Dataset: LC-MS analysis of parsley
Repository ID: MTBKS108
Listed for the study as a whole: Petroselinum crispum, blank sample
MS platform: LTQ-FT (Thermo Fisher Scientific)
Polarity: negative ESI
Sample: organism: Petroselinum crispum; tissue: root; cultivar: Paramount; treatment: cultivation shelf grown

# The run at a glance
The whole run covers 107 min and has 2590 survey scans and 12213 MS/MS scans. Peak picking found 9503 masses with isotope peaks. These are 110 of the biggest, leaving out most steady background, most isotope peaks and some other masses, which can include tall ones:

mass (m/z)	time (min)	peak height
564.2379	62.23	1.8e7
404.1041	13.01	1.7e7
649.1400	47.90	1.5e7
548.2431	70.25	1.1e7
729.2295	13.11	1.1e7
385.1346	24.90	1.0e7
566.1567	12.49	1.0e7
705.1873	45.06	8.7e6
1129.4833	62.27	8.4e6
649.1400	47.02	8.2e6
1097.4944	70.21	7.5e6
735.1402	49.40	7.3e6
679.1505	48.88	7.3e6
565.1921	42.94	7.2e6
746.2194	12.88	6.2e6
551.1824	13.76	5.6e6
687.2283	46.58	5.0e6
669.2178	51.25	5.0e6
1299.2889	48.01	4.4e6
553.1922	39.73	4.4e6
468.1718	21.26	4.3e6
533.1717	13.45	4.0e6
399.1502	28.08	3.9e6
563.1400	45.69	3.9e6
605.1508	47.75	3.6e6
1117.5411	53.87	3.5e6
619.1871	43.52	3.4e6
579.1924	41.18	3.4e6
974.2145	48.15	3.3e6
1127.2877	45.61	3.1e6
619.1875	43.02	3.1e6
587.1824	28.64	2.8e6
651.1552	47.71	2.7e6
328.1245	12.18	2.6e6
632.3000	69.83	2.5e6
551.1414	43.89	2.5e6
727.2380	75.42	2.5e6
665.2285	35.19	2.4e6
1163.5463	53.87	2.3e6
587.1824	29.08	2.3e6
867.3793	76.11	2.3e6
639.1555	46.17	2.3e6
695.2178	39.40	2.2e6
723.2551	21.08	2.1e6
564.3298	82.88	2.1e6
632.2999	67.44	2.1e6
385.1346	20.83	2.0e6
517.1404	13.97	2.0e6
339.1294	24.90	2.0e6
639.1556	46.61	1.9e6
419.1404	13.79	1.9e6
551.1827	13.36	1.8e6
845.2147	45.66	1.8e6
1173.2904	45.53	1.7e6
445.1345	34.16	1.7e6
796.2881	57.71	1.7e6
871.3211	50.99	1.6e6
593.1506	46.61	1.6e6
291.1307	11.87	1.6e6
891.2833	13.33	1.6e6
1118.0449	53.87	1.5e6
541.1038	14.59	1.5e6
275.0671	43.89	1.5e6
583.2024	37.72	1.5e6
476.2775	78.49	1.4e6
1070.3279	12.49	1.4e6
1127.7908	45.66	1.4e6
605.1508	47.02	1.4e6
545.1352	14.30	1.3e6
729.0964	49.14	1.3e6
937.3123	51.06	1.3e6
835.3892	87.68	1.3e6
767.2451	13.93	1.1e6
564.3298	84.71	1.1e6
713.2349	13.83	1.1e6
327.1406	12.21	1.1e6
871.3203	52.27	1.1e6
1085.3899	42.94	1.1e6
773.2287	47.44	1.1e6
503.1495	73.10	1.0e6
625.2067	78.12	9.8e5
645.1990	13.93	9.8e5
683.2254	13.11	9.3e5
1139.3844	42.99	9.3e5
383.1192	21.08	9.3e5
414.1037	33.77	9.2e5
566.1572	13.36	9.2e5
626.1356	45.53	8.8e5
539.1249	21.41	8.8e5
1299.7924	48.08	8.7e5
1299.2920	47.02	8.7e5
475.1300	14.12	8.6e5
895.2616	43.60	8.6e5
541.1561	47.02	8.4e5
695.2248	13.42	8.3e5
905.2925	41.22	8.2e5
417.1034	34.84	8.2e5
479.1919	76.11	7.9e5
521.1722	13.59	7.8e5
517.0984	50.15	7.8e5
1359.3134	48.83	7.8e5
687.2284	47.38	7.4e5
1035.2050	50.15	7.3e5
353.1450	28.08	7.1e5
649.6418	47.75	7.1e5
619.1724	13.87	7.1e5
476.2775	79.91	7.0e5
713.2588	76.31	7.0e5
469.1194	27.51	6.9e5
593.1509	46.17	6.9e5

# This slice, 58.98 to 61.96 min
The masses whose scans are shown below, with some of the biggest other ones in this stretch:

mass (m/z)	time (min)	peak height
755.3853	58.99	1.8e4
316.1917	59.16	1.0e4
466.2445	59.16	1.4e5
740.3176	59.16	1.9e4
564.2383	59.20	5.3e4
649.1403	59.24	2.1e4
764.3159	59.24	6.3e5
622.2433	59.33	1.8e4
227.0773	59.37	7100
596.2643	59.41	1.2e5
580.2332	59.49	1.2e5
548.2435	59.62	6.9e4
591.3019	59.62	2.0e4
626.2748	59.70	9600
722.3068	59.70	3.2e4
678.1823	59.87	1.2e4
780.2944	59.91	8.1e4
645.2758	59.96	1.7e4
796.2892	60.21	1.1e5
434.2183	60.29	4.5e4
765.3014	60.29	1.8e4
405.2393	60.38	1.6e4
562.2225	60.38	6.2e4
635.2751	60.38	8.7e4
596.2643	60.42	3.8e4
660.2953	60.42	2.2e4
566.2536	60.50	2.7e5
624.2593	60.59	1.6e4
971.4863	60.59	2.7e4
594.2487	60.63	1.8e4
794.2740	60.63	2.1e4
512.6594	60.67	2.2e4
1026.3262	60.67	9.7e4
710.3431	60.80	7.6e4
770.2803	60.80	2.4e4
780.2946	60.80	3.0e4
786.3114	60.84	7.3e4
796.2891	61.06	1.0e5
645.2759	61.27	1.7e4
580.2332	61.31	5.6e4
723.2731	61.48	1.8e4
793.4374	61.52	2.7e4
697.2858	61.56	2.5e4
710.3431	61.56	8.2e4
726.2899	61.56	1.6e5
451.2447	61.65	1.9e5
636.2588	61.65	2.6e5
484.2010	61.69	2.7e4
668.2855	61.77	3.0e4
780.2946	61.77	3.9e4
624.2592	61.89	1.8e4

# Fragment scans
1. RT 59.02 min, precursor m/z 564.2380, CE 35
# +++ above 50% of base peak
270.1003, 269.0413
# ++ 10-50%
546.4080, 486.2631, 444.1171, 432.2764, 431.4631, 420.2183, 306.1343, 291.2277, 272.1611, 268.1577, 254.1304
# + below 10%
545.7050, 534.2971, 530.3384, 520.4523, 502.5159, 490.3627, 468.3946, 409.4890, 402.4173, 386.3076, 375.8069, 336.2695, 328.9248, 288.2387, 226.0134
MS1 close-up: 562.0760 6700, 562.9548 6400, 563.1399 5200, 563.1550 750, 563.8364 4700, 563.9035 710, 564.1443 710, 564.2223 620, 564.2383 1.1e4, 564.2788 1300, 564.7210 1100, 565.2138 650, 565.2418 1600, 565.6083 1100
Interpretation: Formula candidates: C27H38N3O8S- 0.12. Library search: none.

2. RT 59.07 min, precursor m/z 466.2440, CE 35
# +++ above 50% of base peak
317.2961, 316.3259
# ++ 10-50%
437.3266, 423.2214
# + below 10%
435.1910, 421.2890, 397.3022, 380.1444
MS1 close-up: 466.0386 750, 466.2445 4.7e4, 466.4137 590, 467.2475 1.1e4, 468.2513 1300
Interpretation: The ion is C24H36NO8-. This scan alone may not settle the call. Some main peaks are unassigned, so the spectrum may be mixed.

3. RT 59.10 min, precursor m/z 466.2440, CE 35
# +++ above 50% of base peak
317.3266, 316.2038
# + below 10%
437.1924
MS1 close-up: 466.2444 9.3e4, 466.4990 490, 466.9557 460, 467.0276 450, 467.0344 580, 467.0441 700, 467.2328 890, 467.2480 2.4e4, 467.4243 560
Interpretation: The ion is C24H36NO8-. This scan alone may not settle the call. Some main peaks are unassigned, so the spectrum may be mixed.

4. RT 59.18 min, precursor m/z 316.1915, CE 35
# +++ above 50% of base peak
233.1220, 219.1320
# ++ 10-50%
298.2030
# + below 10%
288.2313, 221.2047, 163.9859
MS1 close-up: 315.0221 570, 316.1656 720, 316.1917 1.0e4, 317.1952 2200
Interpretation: Tentative composition C19H26NO3-. Some main peaks are unassigned, so the spectrum may be mixed.

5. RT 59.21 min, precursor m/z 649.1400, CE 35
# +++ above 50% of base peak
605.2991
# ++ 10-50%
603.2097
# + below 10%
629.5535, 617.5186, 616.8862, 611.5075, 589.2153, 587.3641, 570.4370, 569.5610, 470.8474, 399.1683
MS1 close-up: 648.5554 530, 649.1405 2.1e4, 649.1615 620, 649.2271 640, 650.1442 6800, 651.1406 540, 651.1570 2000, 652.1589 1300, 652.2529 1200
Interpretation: Tentative composition C29H29O17-. This scan alone may not settle the call. Some main peaks are unassigned, so the spectrum may be mixed.

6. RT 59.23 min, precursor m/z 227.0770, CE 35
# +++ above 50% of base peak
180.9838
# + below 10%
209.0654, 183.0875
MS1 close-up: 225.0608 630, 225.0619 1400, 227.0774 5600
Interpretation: Tentative composition C7H15O8-. Some main peaks are unassigned, so the spectrum may be mixed.

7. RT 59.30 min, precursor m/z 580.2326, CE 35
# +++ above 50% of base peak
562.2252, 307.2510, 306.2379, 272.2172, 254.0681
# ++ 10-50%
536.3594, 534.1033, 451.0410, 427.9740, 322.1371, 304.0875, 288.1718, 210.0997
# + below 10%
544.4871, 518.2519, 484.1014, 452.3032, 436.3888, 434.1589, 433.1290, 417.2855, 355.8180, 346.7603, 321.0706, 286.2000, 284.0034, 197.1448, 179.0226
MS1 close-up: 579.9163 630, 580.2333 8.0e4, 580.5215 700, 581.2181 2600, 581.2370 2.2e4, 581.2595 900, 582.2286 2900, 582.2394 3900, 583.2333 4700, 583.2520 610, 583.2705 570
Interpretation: Formula candidates: C27H38N3O9S- 0.43. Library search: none.

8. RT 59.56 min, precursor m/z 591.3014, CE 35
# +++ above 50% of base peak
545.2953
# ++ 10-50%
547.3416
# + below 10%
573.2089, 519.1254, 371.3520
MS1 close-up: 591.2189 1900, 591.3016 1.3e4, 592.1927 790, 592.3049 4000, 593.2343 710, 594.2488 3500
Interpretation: Tentative composition C28H47O13-.
Peak formulas, by exact mass:
  545.2953 C27H45O11- loss of CH2O2

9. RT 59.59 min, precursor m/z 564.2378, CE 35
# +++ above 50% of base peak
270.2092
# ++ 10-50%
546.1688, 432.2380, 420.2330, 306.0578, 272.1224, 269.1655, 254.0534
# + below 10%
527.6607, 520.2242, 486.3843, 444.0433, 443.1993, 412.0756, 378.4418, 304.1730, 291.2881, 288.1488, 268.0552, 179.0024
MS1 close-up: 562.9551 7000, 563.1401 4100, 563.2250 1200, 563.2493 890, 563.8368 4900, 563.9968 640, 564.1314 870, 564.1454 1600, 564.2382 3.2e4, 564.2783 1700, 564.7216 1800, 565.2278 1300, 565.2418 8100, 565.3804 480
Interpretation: Formula candidates: C27H38N3O8S- 0.14. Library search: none.

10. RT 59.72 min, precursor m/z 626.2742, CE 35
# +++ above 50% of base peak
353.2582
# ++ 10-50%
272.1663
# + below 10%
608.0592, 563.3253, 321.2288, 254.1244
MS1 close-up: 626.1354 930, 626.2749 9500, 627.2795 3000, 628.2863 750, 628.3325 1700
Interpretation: Formula candidates: C37H40NO8- 0.23. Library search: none.

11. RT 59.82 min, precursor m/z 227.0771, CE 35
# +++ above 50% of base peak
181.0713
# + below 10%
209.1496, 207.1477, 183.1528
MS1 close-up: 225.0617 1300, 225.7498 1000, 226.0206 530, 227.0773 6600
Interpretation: The ion is C7H15O8-.
Peak formulas, by exact mass:
  181.0713 C6H13O6- loss of CH2O2

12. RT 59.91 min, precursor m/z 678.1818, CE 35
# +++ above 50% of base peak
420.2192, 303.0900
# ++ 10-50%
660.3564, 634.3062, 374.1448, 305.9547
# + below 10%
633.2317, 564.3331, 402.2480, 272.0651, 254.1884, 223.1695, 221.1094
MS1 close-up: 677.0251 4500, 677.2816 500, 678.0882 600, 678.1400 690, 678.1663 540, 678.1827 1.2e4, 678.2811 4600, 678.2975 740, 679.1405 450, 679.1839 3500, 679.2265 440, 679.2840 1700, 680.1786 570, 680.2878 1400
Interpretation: Formula candidates: C26H38N3O14P2- 0.13. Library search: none.

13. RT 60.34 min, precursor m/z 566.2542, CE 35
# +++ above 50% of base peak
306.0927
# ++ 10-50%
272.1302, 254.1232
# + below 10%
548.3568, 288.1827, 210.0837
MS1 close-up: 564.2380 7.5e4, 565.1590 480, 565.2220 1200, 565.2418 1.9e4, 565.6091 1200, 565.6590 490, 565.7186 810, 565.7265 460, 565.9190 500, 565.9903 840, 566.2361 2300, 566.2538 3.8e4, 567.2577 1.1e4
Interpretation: Formula candidates: C27H40N3O8S- 0.42. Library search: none.

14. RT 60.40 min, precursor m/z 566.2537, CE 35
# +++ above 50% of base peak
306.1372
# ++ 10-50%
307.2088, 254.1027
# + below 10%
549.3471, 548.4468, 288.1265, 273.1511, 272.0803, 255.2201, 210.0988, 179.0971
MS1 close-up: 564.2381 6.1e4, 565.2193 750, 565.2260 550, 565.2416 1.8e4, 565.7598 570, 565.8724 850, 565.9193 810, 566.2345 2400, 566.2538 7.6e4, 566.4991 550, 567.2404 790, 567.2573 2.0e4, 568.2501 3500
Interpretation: Formula candidates: C27H40N3O8S- 0.24. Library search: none.

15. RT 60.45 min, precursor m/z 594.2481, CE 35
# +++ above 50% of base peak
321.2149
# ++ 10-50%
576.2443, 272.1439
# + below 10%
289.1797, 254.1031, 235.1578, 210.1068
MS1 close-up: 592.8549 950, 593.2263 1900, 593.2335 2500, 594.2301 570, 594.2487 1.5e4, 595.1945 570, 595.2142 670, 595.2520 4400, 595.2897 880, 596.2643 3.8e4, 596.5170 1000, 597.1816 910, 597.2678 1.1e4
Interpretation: Formula candidates: C28H40N3O9S- 0.09. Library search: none.

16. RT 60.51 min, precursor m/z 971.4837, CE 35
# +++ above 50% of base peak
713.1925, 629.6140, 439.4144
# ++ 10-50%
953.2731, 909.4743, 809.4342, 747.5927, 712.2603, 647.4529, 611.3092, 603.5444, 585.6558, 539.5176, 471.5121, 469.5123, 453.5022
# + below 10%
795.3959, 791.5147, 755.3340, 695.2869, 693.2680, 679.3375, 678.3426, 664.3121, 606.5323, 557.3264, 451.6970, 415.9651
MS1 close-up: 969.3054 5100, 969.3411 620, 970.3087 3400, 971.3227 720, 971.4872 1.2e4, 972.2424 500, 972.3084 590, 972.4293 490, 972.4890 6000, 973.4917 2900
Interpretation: Tentative composition C48H75O20-. Some main peaks are unassigned, so the spectrum may be mixed.

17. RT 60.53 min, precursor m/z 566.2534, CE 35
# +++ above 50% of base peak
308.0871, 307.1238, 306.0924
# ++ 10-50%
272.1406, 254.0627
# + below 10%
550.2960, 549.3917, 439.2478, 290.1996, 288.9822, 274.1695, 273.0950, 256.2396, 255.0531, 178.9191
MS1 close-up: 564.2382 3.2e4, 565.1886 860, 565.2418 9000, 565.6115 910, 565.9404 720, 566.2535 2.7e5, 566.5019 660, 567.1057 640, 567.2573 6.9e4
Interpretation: Formula candidates: C27H40N3O8S- 0.38. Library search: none.

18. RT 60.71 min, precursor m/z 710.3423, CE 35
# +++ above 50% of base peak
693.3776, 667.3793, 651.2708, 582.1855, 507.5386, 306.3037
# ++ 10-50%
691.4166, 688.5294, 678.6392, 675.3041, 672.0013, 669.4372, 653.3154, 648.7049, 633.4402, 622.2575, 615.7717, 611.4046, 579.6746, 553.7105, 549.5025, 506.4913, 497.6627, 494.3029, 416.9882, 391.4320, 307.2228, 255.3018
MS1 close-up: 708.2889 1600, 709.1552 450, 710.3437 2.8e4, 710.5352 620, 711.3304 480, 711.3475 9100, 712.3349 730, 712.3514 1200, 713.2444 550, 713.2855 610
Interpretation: Losses from the precursor: H2O + NH3 to 675.3041, C3H9N to 651.2708. Formula: undetermined. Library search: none.

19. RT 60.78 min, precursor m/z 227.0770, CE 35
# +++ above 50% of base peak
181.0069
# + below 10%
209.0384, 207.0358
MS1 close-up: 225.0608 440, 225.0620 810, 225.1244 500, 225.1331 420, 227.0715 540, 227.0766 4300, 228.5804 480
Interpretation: Tentative composition C7H15O8-. This ion alone may not settle the call. Some main peaks are unassigned, so the spectrum may be mixed.

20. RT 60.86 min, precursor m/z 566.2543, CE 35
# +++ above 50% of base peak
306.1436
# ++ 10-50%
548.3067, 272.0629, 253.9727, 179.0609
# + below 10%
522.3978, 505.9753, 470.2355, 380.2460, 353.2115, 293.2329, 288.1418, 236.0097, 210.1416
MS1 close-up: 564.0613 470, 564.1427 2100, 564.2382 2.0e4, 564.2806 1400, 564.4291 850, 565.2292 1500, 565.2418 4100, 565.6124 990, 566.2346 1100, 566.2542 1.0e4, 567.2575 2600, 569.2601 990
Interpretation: Formula candidates: C27H40N3O8S- 0.21. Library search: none.

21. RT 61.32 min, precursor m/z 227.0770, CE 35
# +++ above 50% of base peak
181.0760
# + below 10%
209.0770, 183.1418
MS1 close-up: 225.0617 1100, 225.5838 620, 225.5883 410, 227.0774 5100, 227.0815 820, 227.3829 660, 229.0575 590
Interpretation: Tentative composition C7H15O8-. Some main peaks are unassigned, so the spectrum may be mixed.

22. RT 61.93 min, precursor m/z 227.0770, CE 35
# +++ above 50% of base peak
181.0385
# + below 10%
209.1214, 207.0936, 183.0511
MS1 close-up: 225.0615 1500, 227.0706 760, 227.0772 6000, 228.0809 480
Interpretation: The ion is C7H15O8-. This ion alone may not settle the call. Some main peaks are unassigned, so the spectrum may be mixed.

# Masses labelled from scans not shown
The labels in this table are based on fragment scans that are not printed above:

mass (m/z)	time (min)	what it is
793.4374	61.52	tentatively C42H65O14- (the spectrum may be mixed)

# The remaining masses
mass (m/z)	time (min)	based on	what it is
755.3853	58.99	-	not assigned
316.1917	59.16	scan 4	tentatively C19H26NO3- (the spectrum may be mixed)
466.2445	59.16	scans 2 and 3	probably C24H36NO8- (the spectrum may be mixed)
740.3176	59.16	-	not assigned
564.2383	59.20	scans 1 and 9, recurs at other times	not assigned (perhaps background, or a peak's tail)
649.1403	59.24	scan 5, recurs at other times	tentatively C29H29O17- (the spectrum may be mixed) (perhaps background, or a peak's tail)
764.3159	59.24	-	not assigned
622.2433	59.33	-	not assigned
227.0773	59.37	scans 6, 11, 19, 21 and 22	tentatively C7H15O8- (the spectrum may be mixed)
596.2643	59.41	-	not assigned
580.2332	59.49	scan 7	not assigned
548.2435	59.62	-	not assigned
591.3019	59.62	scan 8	tentatively C28H47O13-
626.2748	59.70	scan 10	not assigned
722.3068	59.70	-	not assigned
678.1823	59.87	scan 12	not assigned
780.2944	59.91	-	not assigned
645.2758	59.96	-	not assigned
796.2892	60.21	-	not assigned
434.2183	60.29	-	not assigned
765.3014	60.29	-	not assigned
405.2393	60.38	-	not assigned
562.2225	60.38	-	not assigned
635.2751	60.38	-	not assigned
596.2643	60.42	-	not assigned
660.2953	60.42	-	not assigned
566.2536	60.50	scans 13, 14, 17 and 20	not assigned
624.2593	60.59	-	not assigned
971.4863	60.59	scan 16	tentatively C48H75O20- (the spectrum may be mixed)
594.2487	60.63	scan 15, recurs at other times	not assigned (perhaps background, or a peak's tail)
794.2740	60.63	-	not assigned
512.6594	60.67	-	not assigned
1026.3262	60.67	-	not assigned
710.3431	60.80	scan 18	not assigned
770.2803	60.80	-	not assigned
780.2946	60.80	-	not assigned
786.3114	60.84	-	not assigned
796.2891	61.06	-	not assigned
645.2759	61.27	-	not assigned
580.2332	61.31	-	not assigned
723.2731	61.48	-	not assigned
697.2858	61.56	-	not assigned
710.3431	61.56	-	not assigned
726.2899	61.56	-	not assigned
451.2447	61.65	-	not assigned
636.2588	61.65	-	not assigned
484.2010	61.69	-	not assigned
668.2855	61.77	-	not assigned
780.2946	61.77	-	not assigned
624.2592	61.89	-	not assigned